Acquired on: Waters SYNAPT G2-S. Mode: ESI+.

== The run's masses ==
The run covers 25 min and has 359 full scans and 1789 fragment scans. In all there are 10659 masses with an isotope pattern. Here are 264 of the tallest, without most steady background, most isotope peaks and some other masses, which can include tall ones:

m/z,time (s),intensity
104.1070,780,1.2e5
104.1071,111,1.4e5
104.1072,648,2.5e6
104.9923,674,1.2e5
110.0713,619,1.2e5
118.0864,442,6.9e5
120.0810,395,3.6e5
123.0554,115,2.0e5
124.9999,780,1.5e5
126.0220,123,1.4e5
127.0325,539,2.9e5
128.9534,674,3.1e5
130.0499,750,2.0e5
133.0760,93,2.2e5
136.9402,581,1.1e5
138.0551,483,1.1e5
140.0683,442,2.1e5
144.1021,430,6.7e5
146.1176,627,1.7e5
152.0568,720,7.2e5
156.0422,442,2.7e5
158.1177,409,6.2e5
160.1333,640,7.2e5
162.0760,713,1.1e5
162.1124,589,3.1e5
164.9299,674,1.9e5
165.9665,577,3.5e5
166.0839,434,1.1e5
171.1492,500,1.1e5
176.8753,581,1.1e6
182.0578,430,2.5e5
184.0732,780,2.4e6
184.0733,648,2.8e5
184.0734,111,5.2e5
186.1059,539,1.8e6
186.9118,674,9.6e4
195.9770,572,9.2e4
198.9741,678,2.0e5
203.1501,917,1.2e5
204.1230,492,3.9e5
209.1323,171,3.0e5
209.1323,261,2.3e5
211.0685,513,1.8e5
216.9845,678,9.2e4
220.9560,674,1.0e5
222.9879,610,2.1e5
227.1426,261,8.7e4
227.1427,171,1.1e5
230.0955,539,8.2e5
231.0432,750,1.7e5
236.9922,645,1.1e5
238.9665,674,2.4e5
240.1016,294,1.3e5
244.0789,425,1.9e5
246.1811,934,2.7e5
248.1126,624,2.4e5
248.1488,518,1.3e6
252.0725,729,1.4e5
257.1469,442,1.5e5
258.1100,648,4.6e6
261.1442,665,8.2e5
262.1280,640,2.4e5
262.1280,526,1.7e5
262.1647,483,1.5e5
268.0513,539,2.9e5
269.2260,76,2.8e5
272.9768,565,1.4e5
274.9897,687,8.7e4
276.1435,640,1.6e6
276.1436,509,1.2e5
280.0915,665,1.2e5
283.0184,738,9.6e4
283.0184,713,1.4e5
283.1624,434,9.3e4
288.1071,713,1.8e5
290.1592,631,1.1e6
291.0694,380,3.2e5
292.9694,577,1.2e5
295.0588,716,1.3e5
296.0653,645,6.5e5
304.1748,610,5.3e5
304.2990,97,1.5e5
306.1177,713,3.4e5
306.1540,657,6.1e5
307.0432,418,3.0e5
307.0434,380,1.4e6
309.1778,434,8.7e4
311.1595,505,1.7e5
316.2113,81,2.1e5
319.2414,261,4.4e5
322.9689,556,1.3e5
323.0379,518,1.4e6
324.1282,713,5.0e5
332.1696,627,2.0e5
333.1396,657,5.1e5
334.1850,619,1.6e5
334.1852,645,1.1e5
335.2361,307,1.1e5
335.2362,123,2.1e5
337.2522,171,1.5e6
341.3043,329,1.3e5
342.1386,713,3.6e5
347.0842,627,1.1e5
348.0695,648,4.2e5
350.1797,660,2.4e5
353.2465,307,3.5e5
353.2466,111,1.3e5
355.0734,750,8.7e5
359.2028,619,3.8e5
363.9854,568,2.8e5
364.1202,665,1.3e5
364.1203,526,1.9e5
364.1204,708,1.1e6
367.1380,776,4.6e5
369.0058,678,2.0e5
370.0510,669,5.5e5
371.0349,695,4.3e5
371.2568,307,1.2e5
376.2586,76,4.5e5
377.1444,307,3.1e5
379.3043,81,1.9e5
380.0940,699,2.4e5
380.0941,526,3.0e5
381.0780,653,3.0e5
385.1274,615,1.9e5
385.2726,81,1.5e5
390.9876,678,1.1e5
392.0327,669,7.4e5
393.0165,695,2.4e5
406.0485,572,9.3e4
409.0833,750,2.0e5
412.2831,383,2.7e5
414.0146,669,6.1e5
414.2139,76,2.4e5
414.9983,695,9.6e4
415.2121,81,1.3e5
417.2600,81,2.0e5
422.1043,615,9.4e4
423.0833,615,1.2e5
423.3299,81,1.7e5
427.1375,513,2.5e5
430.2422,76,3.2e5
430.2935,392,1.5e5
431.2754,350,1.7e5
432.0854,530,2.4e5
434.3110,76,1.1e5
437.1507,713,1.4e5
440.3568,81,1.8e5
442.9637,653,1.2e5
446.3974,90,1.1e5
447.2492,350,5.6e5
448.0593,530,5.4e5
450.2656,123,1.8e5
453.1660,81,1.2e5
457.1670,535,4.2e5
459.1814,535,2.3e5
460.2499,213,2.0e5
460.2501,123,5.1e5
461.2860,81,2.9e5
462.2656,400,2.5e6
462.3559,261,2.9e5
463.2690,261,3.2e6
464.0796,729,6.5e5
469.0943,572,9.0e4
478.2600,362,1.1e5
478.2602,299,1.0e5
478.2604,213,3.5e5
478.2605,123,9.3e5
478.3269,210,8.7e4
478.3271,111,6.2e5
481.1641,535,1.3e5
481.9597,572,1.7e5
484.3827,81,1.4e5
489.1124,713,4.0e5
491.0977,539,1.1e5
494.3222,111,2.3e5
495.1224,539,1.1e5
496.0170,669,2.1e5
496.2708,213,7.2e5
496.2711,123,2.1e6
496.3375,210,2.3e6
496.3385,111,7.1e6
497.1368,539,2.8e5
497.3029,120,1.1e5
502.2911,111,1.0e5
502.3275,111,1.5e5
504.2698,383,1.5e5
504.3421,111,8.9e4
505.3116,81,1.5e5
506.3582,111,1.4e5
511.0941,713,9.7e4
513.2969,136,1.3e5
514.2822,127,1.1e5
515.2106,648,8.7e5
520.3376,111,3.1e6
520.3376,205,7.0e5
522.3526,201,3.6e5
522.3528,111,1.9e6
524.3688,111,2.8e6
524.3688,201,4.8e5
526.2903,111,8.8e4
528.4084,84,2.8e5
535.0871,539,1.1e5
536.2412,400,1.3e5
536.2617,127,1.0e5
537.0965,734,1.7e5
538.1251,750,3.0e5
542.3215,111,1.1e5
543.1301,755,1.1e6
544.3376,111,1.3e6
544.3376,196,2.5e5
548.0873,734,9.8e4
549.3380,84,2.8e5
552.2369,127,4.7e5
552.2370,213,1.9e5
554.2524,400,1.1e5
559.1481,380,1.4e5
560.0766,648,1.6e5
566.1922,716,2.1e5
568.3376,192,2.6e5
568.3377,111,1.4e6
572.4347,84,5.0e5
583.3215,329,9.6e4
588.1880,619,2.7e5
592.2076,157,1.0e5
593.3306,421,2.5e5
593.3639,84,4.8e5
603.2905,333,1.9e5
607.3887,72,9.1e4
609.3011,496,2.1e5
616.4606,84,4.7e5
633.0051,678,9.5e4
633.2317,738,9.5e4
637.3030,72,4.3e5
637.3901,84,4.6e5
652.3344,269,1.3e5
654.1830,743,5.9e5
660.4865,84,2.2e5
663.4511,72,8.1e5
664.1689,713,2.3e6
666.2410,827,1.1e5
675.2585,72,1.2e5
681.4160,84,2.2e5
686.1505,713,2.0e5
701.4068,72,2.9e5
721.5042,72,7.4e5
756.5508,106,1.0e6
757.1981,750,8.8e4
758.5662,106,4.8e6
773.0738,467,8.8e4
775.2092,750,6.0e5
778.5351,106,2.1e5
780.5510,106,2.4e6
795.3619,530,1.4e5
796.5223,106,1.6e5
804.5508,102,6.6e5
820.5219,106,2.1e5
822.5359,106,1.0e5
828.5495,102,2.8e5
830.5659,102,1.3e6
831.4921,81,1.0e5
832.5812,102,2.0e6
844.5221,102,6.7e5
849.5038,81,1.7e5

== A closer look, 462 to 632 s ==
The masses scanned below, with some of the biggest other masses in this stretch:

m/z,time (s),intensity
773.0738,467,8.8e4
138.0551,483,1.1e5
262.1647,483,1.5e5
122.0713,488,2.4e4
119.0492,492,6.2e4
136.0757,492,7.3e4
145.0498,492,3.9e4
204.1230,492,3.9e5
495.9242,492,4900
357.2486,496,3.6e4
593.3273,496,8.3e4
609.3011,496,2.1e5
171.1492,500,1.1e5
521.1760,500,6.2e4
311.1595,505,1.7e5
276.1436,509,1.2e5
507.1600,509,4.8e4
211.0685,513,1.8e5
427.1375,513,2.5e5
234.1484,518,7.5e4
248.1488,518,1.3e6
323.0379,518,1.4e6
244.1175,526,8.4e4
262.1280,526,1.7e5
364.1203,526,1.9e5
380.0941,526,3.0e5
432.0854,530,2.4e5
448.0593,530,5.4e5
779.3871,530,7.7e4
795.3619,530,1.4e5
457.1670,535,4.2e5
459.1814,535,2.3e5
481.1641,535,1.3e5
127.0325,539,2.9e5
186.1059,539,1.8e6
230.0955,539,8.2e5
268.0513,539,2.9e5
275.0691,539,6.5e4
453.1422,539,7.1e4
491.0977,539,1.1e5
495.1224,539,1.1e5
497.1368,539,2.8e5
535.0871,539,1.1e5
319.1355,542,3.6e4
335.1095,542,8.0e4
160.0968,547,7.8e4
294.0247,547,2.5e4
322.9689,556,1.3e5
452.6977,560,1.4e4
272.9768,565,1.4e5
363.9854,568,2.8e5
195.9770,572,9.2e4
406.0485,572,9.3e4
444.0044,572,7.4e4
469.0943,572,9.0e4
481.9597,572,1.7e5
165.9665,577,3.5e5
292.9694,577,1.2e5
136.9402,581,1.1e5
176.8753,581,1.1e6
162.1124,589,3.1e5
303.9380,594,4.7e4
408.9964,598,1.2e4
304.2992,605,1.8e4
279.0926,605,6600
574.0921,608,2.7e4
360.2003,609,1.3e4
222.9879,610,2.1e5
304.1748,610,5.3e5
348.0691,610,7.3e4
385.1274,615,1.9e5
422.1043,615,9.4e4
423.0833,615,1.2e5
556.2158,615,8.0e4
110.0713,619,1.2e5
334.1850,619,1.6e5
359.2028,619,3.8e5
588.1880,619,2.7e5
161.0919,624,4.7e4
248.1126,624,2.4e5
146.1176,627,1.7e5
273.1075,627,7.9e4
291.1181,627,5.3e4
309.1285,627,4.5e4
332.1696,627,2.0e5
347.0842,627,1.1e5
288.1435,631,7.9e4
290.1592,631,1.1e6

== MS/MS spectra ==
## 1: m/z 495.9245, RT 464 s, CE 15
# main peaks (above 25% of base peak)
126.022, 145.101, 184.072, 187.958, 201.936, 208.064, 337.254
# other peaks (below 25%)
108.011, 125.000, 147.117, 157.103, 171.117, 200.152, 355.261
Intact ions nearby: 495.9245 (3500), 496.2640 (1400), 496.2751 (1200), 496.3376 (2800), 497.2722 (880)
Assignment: By mass alone: 171.117 C13H15+, 147.117 C11H15+, 145.101 C11H13+. The spectrum may be mixed.

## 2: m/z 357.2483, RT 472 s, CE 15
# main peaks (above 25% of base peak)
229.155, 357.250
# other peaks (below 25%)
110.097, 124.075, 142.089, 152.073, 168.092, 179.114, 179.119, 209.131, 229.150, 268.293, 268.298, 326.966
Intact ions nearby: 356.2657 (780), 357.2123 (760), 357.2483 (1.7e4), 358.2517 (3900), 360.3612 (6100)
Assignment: By mass alone: 110.097 C7H12N+.

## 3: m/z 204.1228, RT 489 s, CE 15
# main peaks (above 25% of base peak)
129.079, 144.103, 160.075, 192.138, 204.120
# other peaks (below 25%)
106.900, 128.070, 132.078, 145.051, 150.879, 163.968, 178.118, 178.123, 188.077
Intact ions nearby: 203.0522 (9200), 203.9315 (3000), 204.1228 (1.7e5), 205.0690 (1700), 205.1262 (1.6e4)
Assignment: Tentative composition C9H18NO4+. This scan alone may not settle the call. Some main peaks are unassigned, so the spectrum may be mixed.

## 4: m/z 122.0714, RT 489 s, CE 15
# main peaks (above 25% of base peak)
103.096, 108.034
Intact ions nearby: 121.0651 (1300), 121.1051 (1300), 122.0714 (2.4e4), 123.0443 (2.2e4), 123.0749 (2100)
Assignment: Tentative composition C6H8N3+. Possibly formed in the source. Some main peaks are unassigned, so the spectrum may be mixed.

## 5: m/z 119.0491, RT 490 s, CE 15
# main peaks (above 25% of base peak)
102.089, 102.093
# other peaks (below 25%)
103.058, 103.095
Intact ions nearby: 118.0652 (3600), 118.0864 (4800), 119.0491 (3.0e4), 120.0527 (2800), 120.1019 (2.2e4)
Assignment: Ion formula C8H7O+; adduct and structure open. Possibly formed in the source. Some main peaks are unassigned, so the spectrum may be mixed.

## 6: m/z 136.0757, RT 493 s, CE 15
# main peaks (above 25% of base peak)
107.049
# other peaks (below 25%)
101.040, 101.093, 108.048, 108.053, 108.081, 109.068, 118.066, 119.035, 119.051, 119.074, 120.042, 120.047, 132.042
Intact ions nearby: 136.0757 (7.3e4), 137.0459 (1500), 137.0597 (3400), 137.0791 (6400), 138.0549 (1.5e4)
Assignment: Tentative composition C8H10NO+. This scan alone may not settle the call. (p = 0.89).
Peaks:
  101.040 C8H5+ (loss of H2O + NH3)
  107.049 C7H7O+ (loss of CH3N)
  108.081 C7H10N+ (loss of CO)

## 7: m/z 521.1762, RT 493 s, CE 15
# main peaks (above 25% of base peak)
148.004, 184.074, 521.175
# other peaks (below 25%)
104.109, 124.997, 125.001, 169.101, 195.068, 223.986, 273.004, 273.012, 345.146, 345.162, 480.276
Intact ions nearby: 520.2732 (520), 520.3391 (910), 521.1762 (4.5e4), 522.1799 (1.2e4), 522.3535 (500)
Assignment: Precursor loses C6H8O6 to 345.146. By mass alone: 169.101 C13H13+.

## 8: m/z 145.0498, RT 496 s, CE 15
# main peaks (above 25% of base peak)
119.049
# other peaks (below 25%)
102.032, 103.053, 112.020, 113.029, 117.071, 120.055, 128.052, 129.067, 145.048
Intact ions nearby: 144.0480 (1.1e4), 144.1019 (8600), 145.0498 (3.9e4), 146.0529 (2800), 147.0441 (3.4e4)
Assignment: Tentative composition C6H9O4+. Possibly formed in the source. Some main peaks are unassigned, so the spectrum may be mixed.

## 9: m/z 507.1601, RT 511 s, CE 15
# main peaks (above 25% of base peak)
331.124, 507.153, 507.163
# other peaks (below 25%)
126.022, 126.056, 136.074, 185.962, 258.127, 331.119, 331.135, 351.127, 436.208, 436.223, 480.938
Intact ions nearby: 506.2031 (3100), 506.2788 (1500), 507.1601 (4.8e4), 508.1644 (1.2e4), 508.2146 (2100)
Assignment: Unknown.

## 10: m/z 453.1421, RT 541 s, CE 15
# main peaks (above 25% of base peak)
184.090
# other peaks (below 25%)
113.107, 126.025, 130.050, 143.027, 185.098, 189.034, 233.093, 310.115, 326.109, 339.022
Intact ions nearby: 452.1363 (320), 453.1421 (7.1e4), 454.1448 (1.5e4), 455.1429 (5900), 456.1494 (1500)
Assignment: By mass alone: 113.107 C6H13N2+. Tentative formulas, best first: C19H25N4O7S+, score 0.32.

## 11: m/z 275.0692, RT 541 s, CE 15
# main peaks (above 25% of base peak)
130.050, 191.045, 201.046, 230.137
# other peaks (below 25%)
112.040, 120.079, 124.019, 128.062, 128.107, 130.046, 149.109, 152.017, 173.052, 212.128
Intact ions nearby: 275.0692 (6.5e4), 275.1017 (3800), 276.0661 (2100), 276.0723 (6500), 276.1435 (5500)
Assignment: By mass alone: 130.050 C5H8NO3+, 112.040 C5H6NO2+. Tentative formulas, best first: C10H15N2O5S+, score 0.11.

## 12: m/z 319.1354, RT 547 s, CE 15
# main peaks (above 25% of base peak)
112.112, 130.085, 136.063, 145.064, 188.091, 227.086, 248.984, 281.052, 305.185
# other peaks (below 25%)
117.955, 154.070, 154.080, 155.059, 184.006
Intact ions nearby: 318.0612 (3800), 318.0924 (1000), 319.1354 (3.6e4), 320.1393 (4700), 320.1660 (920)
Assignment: By mass alone: 112.112 C7H14N+.

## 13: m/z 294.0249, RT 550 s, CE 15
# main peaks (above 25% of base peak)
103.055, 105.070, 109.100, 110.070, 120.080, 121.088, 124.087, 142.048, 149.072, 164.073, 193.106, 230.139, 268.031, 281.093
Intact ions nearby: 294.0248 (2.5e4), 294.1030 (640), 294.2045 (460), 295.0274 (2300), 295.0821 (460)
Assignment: Unknown.

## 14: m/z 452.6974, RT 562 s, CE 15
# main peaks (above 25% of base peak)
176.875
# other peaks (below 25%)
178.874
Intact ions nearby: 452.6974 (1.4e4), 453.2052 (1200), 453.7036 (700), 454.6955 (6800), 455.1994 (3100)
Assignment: Likely inorganic or metal-containing ion. This scan alone may not settle the call. (p = 0.78)

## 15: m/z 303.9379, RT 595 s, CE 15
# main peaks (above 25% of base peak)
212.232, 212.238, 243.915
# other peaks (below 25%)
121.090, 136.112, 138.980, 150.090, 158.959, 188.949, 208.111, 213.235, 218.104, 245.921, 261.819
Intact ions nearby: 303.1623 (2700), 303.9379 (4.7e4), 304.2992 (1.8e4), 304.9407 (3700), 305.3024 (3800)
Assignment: No confident match or formula.

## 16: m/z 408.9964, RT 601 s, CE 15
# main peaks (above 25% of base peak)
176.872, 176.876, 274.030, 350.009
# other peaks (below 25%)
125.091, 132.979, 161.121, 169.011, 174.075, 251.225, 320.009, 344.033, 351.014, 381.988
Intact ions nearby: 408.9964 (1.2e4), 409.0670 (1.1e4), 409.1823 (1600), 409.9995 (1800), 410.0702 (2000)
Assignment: Not annotated. The spectrum may be mixed.

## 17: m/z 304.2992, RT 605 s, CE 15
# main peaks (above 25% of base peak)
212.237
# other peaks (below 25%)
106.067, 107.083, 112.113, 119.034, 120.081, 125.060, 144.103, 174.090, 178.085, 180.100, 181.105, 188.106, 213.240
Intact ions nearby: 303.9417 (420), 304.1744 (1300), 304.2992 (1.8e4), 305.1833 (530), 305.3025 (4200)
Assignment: [M]+ of C21H38N; a weak lead is Benzododecinium, CCCCCCCCCCCC[N+](C)(C)Cc1ccccc1 or something close to it. (p = 0.56).
Peaks:
  120.081 C8H10N+ (loss of C13H28)
  212.237 C14H30N+ (loss of C7H8)
Ranked candidates for C21H38N [M]+:
  Benzododecinium, CCCCCCCCCCCC[N+](C)(C)Cc1ccccc1 0.26
  not listed 0.74

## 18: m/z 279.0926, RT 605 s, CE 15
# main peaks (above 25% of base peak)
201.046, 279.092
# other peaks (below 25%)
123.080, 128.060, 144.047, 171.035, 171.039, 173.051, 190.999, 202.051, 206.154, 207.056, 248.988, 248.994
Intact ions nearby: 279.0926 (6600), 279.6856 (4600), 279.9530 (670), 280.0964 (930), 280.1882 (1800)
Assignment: [M+H]+ of C18H15OP; best candidate, uncertain: Triphenylphosphine oxide, O=P(c1ccccc1)(c1ccccc1)c1ccccc1. (p = 0.69) The spectrum may be mixed.
Peaks:
  201.046 C12H10OP+ (loss of C6H6)
  279.092 C18H16OP+ (precursor)
Ranked candidates for C18H15OP [M+H]+:
  Triphenylphosphine oxide, O=P(c1ccccc1)(c1ccccc1)c1ccccc1 0.69
  not listed 0.31

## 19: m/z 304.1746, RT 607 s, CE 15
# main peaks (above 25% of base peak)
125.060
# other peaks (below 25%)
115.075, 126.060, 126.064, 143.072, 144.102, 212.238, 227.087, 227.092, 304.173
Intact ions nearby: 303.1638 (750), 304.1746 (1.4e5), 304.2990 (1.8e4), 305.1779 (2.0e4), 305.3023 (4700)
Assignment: Likely the lipid CAR 7:1;O2 (C14H25NO6, [M+H]+). (p = 0.75).
Peaks:
  115.075 C6H11O2+ (loss of C8H15NO4)
  125.060 C7H9O2+ (loss of C7H17NO4)
  144.102 C7H14NO2+ (loss of C7H12O4)
  304.173 C14H26NO6+ (precursor)

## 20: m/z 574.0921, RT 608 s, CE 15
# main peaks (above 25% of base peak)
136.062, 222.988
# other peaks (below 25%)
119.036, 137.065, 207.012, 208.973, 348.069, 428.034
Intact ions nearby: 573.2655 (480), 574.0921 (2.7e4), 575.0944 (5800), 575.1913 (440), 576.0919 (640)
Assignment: [M+H]+ of C16H25N5O14P2; a weak lead is CC1OC(OP(=O)(O)OP(=O)(O)OCC2OC(n3cnc4c(N)ncnc43)C(O)C2O)C(O)C(O)C1O or something close to it. (p = 0.51).
Peaks:
  136.062 C5H6N5+
Ranked candidates for C16H25N5O14P2 [M+H]+:
  CC1OC(OP(=O)(O)OP(=O)(O)OCC2OC(n3cnc4c(N)ncnc43)C(O)C2O)C(O)C(O)C1O 0.42
  COC1OC(COP(=O)(O)OP(=O)(O)OCC2OC(n3cnc4c(N)ncnc43)C(O)C2O)C(O)C1O 0.11
  CC(OP(=O)(OCC1OC(n2cnc3c(N)ncnc32)C(O)C1O)OP(=O)(O)O)C(O)C(O)C(O)C=O 0.05
  not listed 0.42

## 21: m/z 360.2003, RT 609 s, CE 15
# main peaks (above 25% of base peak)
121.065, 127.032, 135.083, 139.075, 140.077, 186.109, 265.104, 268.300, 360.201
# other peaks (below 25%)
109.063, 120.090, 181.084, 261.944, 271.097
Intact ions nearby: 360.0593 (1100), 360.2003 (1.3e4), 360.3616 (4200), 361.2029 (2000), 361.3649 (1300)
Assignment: Unknown.

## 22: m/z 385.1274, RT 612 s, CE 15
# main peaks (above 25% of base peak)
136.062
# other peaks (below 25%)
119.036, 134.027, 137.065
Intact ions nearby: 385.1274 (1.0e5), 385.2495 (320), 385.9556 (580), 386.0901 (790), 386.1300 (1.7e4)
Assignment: S-adenosylhomocysteine, Nc1ncnc2c1ncn2C1OC(CSCCC(N)C(=O)O)C(O)C1O or a close isomer (C14H20N6O5S, [M+H]+). (p = 0.97).
Peaks:
  119.036 C5H3N4+
  134.027 C4H8NO2S+
  136.062 C5H6N5+
Ranked candidates for C14H20N6O5S [M+H]+:
  S-adenosylhomocysteine, Nc1ncnc2c1ncn2C1OC(CSCCC(N)C(=O)O)C(O)C1O 0.40
  not listed 0.60

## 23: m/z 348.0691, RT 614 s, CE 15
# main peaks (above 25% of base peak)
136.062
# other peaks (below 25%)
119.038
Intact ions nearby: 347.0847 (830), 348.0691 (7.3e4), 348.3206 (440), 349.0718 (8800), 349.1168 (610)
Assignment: Likely adenosine 5'-monophosphate, Nc1ncnc2c1ncn2C1OC(COP(=O)(O)O)C(O)C1O (C10H14N5O7P, [M+H]+). (p = 0.76). Likely class: Purine nucleotides.
Peaks:
  136.062 C5H6N5+ protonated adenine
Ranked candidates for C10H14N5O7P [M+H]+:
  adenosine 5'-monophosphate, Nc1ncnc2c1ncn2C1OC(COP(=O)(O)O)C(O)C1O 0.76
  2'-Adenylic acid, Nc1ncnc2c1ncn2C1OC(CO)C(O)C1OP(=O)(O)O 0.04
  3'-AMP, Nc1ncnc2c1ncn2C1OC(CO)C(OP(=O)(O)O)C1O 0.03
  not listed 0.17

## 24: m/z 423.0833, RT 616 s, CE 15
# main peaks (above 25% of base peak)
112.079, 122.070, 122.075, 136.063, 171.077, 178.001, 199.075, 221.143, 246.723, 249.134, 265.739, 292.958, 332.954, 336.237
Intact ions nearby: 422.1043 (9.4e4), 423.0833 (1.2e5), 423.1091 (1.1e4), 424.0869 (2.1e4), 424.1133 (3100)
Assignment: Comes out with scan 22, and the two masses fit one molecule, C14H20N6O5S, as [M+H]+ there and [M+K]+ here. The ion is then C14H20KN6O5S+.

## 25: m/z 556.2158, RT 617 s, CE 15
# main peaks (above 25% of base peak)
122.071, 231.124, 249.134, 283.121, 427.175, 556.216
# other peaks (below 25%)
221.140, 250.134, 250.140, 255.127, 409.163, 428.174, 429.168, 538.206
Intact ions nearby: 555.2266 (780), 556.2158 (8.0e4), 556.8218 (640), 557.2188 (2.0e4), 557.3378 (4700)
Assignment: C22H34N7O8S+; most likely C22H33N7O8S as [M+H]+. No structure assigned. (p = 0.78).
Peaks:
  122.071 C6H8N3+
  427.175 C17H27N6O5S+ (loss of C5H7NO3)
  538.206 C22H32N7O7S+ (loss of H2O)
  556.216 C22H34N7O8S+ (precursor)
Ranked candidates for C22H33N7O8S [M+H]+:
  CC(=C(CCO)SCC(NC(=O)CCC(N)C(=O)O)C(=O)NCC(=O)O)N(C=O)Cc1cnc(C)nc1N (in silico) 0.13
  not listed 0.87

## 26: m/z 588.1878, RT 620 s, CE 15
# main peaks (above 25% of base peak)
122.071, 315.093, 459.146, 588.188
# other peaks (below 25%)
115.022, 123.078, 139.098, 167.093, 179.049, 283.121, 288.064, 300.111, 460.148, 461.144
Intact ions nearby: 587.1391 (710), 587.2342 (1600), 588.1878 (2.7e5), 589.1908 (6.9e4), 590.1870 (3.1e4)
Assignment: C22H34N7O8S2+; most likely C22H33N7O8S2 as [M+H]+. No structure assigned. (p = 0.87).
Peaks:
  115.022 C5H7OS+
  122.071 C6H8N3+
  123.078 C6H9N3+•
  139.098 C6H11N4+
  167.093 C7H11N4O+
  588.188 C22H34N7O8S2+ (precursor)
Ranked candidates for C22H33N7O8S2 [M+H]+:
  CC(=C(CCO)SSCC(NC(=O)CCC(N)C(=O)O)C(=O)NCC(=O)O)N(C=O)Cc1cnc(C)nc1N (in silico) 0.15
  not listed 0.85

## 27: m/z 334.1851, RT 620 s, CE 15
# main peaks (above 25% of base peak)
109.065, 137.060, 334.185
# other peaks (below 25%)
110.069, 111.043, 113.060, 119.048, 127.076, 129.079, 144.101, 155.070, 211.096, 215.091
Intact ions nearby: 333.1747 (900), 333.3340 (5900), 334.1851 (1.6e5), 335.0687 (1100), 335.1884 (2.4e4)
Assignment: A weak lead: CAR 8:1;O3, C15H27NO7, [M+H]+. (p = 0.66).
Peaks:
  109.065 C7H9O+
  111.043 C6H7O2+
  113.060 C6H9O2+
  119.048 C8H7O+
  137.060 C8H9O2+
  144.101 C7H14NO2+ (loss of C8H14O5)
  155.070 C8H11O3+ (loss of C7H17NO4)
  215.091 C10H15O5+ (loss of C5H13NO2)
  334.185 C15H28NO7+ (precursor)

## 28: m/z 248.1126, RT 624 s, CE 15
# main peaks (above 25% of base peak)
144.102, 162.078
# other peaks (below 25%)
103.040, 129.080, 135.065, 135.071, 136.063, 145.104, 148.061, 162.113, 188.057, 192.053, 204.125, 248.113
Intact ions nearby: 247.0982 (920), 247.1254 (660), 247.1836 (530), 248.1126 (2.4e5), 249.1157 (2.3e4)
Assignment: Tentative composition C10H18NO6+. This scan alone may not settle the call. (p = 0.83).
Peaks:
  103.040 C4H7O3+ (loss of C6H11NO3)
  135.065 C5H11O4+ (loss of C5H7NO2)
  144.102 C7H14NO2+ (loss of C3H4O4)
  148.061 C5H10NO4+ (loss of C5H8O2)
  162.113 C7H16NO3+ (loss of C3H2O3)
  248.113 C10H18NO6+ (precursor)
Ranked candidates for C10H17NO6 [M+H]+:
  Malonylcarnitine, C[N+](C)(C)CC(CC(=O)[O-])OC(=O)CC(=O)O 0.14
  4-(2-carboxyacetyl)oxy-2-(propylamino)butanoic acid, CCCNC(CCOC(=O)CC(=O)O)C(=O)O 0.03
  not listed 0.83

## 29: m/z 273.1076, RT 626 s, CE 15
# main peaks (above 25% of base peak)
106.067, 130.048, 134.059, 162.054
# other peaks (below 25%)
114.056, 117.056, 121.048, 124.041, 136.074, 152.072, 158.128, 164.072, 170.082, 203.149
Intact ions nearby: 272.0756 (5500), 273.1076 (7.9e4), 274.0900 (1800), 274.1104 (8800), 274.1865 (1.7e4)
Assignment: Tentative composition C11H17N2O6+. (p = 0.78).
Peaks:
  117.056 C5H9O3+ (loss of C6H8N2O3)
  134.059 C8H8NO+ (loss of C3H9NO5)
  162.054 C9H8NO2+
  164.072 C9H10NO2+ (loss of C2H7NO4)
  170.082 C8H12NO3+ (loss of C3H5NO3)

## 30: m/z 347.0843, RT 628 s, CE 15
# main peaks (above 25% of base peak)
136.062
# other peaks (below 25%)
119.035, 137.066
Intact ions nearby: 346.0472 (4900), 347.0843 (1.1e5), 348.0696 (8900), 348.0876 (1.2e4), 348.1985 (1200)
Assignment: Ion formula C11H20KN2O8+; adduct and structure open. This ion alone may not settle the call.

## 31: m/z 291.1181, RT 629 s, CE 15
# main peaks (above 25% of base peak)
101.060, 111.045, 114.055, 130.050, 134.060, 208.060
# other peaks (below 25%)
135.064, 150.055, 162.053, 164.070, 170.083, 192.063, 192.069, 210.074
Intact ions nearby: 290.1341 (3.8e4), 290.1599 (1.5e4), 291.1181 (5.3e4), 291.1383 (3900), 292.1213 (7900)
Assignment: Tentative composition C11H19N2O7+. This ion alone may not settle the call. (p = 0.81).
Peaks:
  101.060 C5H9O2+ (loss of C6H10N2O5)
  111.045 C6H7O2+ (loss of C5H12N2O5)
  114.055 C5H8NO2+ (loss of C6H11NO5)
  130.050 C5H8NO3+ (loss of C6H11NO4)
  134.060 C8H8NO+
  150.055 C8H8NO2+
  164.070 C9H10NO2+
  208.060 C10H10NO4+

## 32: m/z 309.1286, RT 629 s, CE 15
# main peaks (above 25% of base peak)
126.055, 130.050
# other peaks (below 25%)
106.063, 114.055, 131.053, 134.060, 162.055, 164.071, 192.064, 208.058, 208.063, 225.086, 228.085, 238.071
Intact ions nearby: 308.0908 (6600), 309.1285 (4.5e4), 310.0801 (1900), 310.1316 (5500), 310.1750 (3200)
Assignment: [M+H]+ of C11H20N2O8; a weak lead is NC(=O)CCC(NCC(=O)C(O)C(O)C(O)CO)C(=O)O or something close to it. (p = 0.51). Likely class: Carboxylic acids and derivatives.
Peaks:
  114.055 C5H8NO2+ (loss of C6H13NO6)
  126.055 C6H8NO2+ (loss of C5H13NO6)
  130.050 C5H8NO3+ (loss of C6H13NO5)
  134.060 C8H8NO+
  162.055 C9H8NO2+
  164.071 C9H10NO2+
  192.064 C10H10NO3+
  225.086 C10H13N2O4+
  238.071 C11H12NO5+
Ranked candidates for C11H20N2O8 [M+H]+:
  NC(=O)CCC(NCC(=O)C(O)C(O)C(O)CO)C(=O)O 0.39
  not listed 0.61

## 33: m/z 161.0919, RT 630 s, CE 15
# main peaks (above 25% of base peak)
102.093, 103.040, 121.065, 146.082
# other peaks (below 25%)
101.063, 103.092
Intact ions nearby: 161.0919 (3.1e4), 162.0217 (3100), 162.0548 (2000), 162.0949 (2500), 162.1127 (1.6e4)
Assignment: Tentative composition C6H13N2O3+. This scan alone may not settle the call. Some main peaks are unassigned, so the spectrum may be mixed.

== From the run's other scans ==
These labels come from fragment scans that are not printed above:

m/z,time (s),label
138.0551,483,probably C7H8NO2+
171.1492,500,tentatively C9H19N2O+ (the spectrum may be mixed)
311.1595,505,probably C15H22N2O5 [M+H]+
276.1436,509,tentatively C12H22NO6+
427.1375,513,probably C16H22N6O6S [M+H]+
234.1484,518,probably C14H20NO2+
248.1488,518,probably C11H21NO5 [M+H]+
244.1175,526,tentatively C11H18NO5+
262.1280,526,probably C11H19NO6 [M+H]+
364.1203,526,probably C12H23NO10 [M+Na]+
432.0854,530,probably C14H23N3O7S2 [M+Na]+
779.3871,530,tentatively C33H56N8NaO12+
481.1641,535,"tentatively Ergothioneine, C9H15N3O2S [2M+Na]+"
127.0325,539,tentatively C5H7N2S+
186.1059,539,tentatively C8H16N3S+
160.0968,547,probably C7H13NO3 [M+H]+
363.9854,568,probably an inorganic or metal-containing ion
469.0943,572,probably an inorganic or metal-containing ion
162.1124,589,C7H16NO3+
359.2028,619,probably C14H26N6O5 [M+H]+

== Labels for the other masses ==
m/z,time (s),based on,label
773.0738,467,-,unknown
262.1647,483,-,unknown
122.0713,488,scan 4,tentatively C6H8N3+ (the spectrum may be mixed)
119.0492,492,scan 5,probably C8H7O+ (the spectrum may be mixed)
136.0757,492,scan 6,tentatively C8H10NO+
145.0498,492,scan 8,tentatively C6H9O4+ (the spectrum may be mixed)
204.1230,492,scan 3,tentatively C9H18NO4+ (the spectrum may be mixed)
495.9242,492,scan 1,unknown
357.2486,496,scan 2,unknown
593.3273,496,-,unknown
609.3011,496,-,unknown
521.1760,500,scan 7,unknown
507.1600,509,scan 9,unknown
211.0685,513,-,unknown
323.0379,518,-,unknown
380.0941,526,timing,probably [M+K]+ of the molecule that gives 364.1203 (C12H23NO10)
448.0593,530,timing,probably [M+K]+ of the molecule that gives 432.0854 (C14H23N3O7S2)
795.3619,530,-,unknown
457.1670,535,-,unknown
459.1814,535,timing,probably [2M+H]+ of the molecule that gives 481.1641 (tentatively Ergothioneine)
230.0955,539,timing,probably [M+H]+ of the molecule that gives 481.1641 (tentatively Ergothioneine)
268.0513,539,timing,probably [M+K]+ of the molecule that gives 481.1641 (tentatively Ergothioneine)
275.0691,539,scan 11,unknown
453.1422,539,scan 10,unknown
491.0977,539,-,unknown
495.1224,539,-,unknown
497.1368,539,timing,probably [2M+K]+ of the molecule that gives 481.1641 (tentatively Ergothioneine)
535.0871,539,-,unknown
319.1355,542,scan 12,unknown
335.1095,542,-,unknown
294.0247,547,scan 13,unknown
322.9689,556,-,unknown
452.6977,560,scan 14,probably an inorganic or metal-containing ion
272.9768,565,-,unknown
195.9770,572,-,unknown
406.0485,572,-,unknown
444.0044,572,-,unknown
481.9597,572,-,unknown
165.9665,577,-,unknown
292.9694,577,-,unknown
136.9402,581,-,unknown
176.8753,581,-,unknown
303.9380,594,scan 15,unknown
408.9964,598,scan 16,unknown
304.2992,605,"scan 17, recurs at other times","tentatively Benzododecinium or an isomer, C21H38N [M]+, usually a lab contaminant (perhaps background, or a peak's tail)"
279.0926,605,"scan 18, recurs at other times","tentatively Triphenylphosphine oxide, C18H15OP [M+H]+ (the spectrum may be mixed), usually a lab contaminant (perhaps background, or a peak's tail)"
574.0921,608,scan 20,"tentatively CC1OC(OP(=O)(O)OP(=O)(O)OCC2OC(n3cnc4c(N)ncnc43)C(O)C2O)C(O)C(O)C1O or an isomer, C16H25N5O14P2 [M+H]+"
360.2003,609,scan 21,unknown
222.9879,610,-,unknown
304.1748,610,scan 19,"likely CAR 7:1;O2, C14H25NO6 [M+H]+"
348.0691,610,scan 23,"likely adenosine 5'-monophosphate, C10H14N5O7P [M+H]+"
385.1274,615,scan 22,"S-adenosylhomocysteine or an isomer, C14H20N6O5S [M+H]+"
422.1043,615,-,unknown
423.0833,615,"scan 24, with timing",probably [M+K]+ of the molecule that gives 385.1274 (S-adenosylhomocysteine or an isomer)
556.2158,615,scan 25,probably C22H33N7O8S [M+H]+
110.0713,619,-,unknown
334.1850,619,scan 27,"tentatively CAR 8:1;O3, C15H27NO7 [M+H]+"
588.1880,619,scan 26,probably C22H33N7O8S2 [M+H]+
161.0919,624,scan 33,tentatively C6H13N2O3+ (the spectrum may be mixed)
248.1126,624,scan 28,tentatively C10H18NO6+
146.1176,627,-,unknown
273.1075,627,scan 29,tentatively C11H17N2O6+
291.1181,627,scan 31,tentatively C11H19N2O7+
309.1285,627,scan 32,"tentatively NC(=O)CCC(NCC(=O)C(O)C(O)C(O)CO)C(=O)O or an isomer, C11H20N2O8 [M+H]+"
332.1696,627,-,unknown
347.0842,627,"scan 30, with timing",probably [M+K]+ of the molecule that gives 309.1285 (tentatively NC(=O)CCC(NCC(=O)C(O)C(O)C(O)CO)C(=O)O or an isomer)
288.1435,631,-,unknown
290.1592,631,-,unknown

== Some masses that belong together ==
- At 526 s, 2 masses probably come from one molecule, C12H23NO10: 364.1203 [M+Na]+ and 380.0941 [M+K]+.
- At 530 s, 2 masses probably come from one molecule, C14H23N3O7S2: 432.0854 [M+Na]+ and 448.0593 [M+K]+.
- At 535 s, 5 masses probably come from one molecule, tentatively Ergothioneine (C9H15N3O2S): 481.1641 [2M+Na]+, 230.0955 [M+H]+, 268.0513 [M+K]+, 459.1814 [2M+H]+ and 497.1368 [2M+K]+.
- At 615 s, 2 masses probably come from one molecule, S-adenosylhomocysteine or an isomer (C14H20N6O5S): 385.1274 [M+H]+ and 423.0833 [M+K]+.
- At 627 s, 2 masses probably come from one molecule, tentatively NC(=O)CCC(NCC(=O)C(O)C(O)C(O)CO)C(=O)O or an isomer (C11H20N2O8): 309.1285 [M+H]+ and 347.0842 [M+K]+.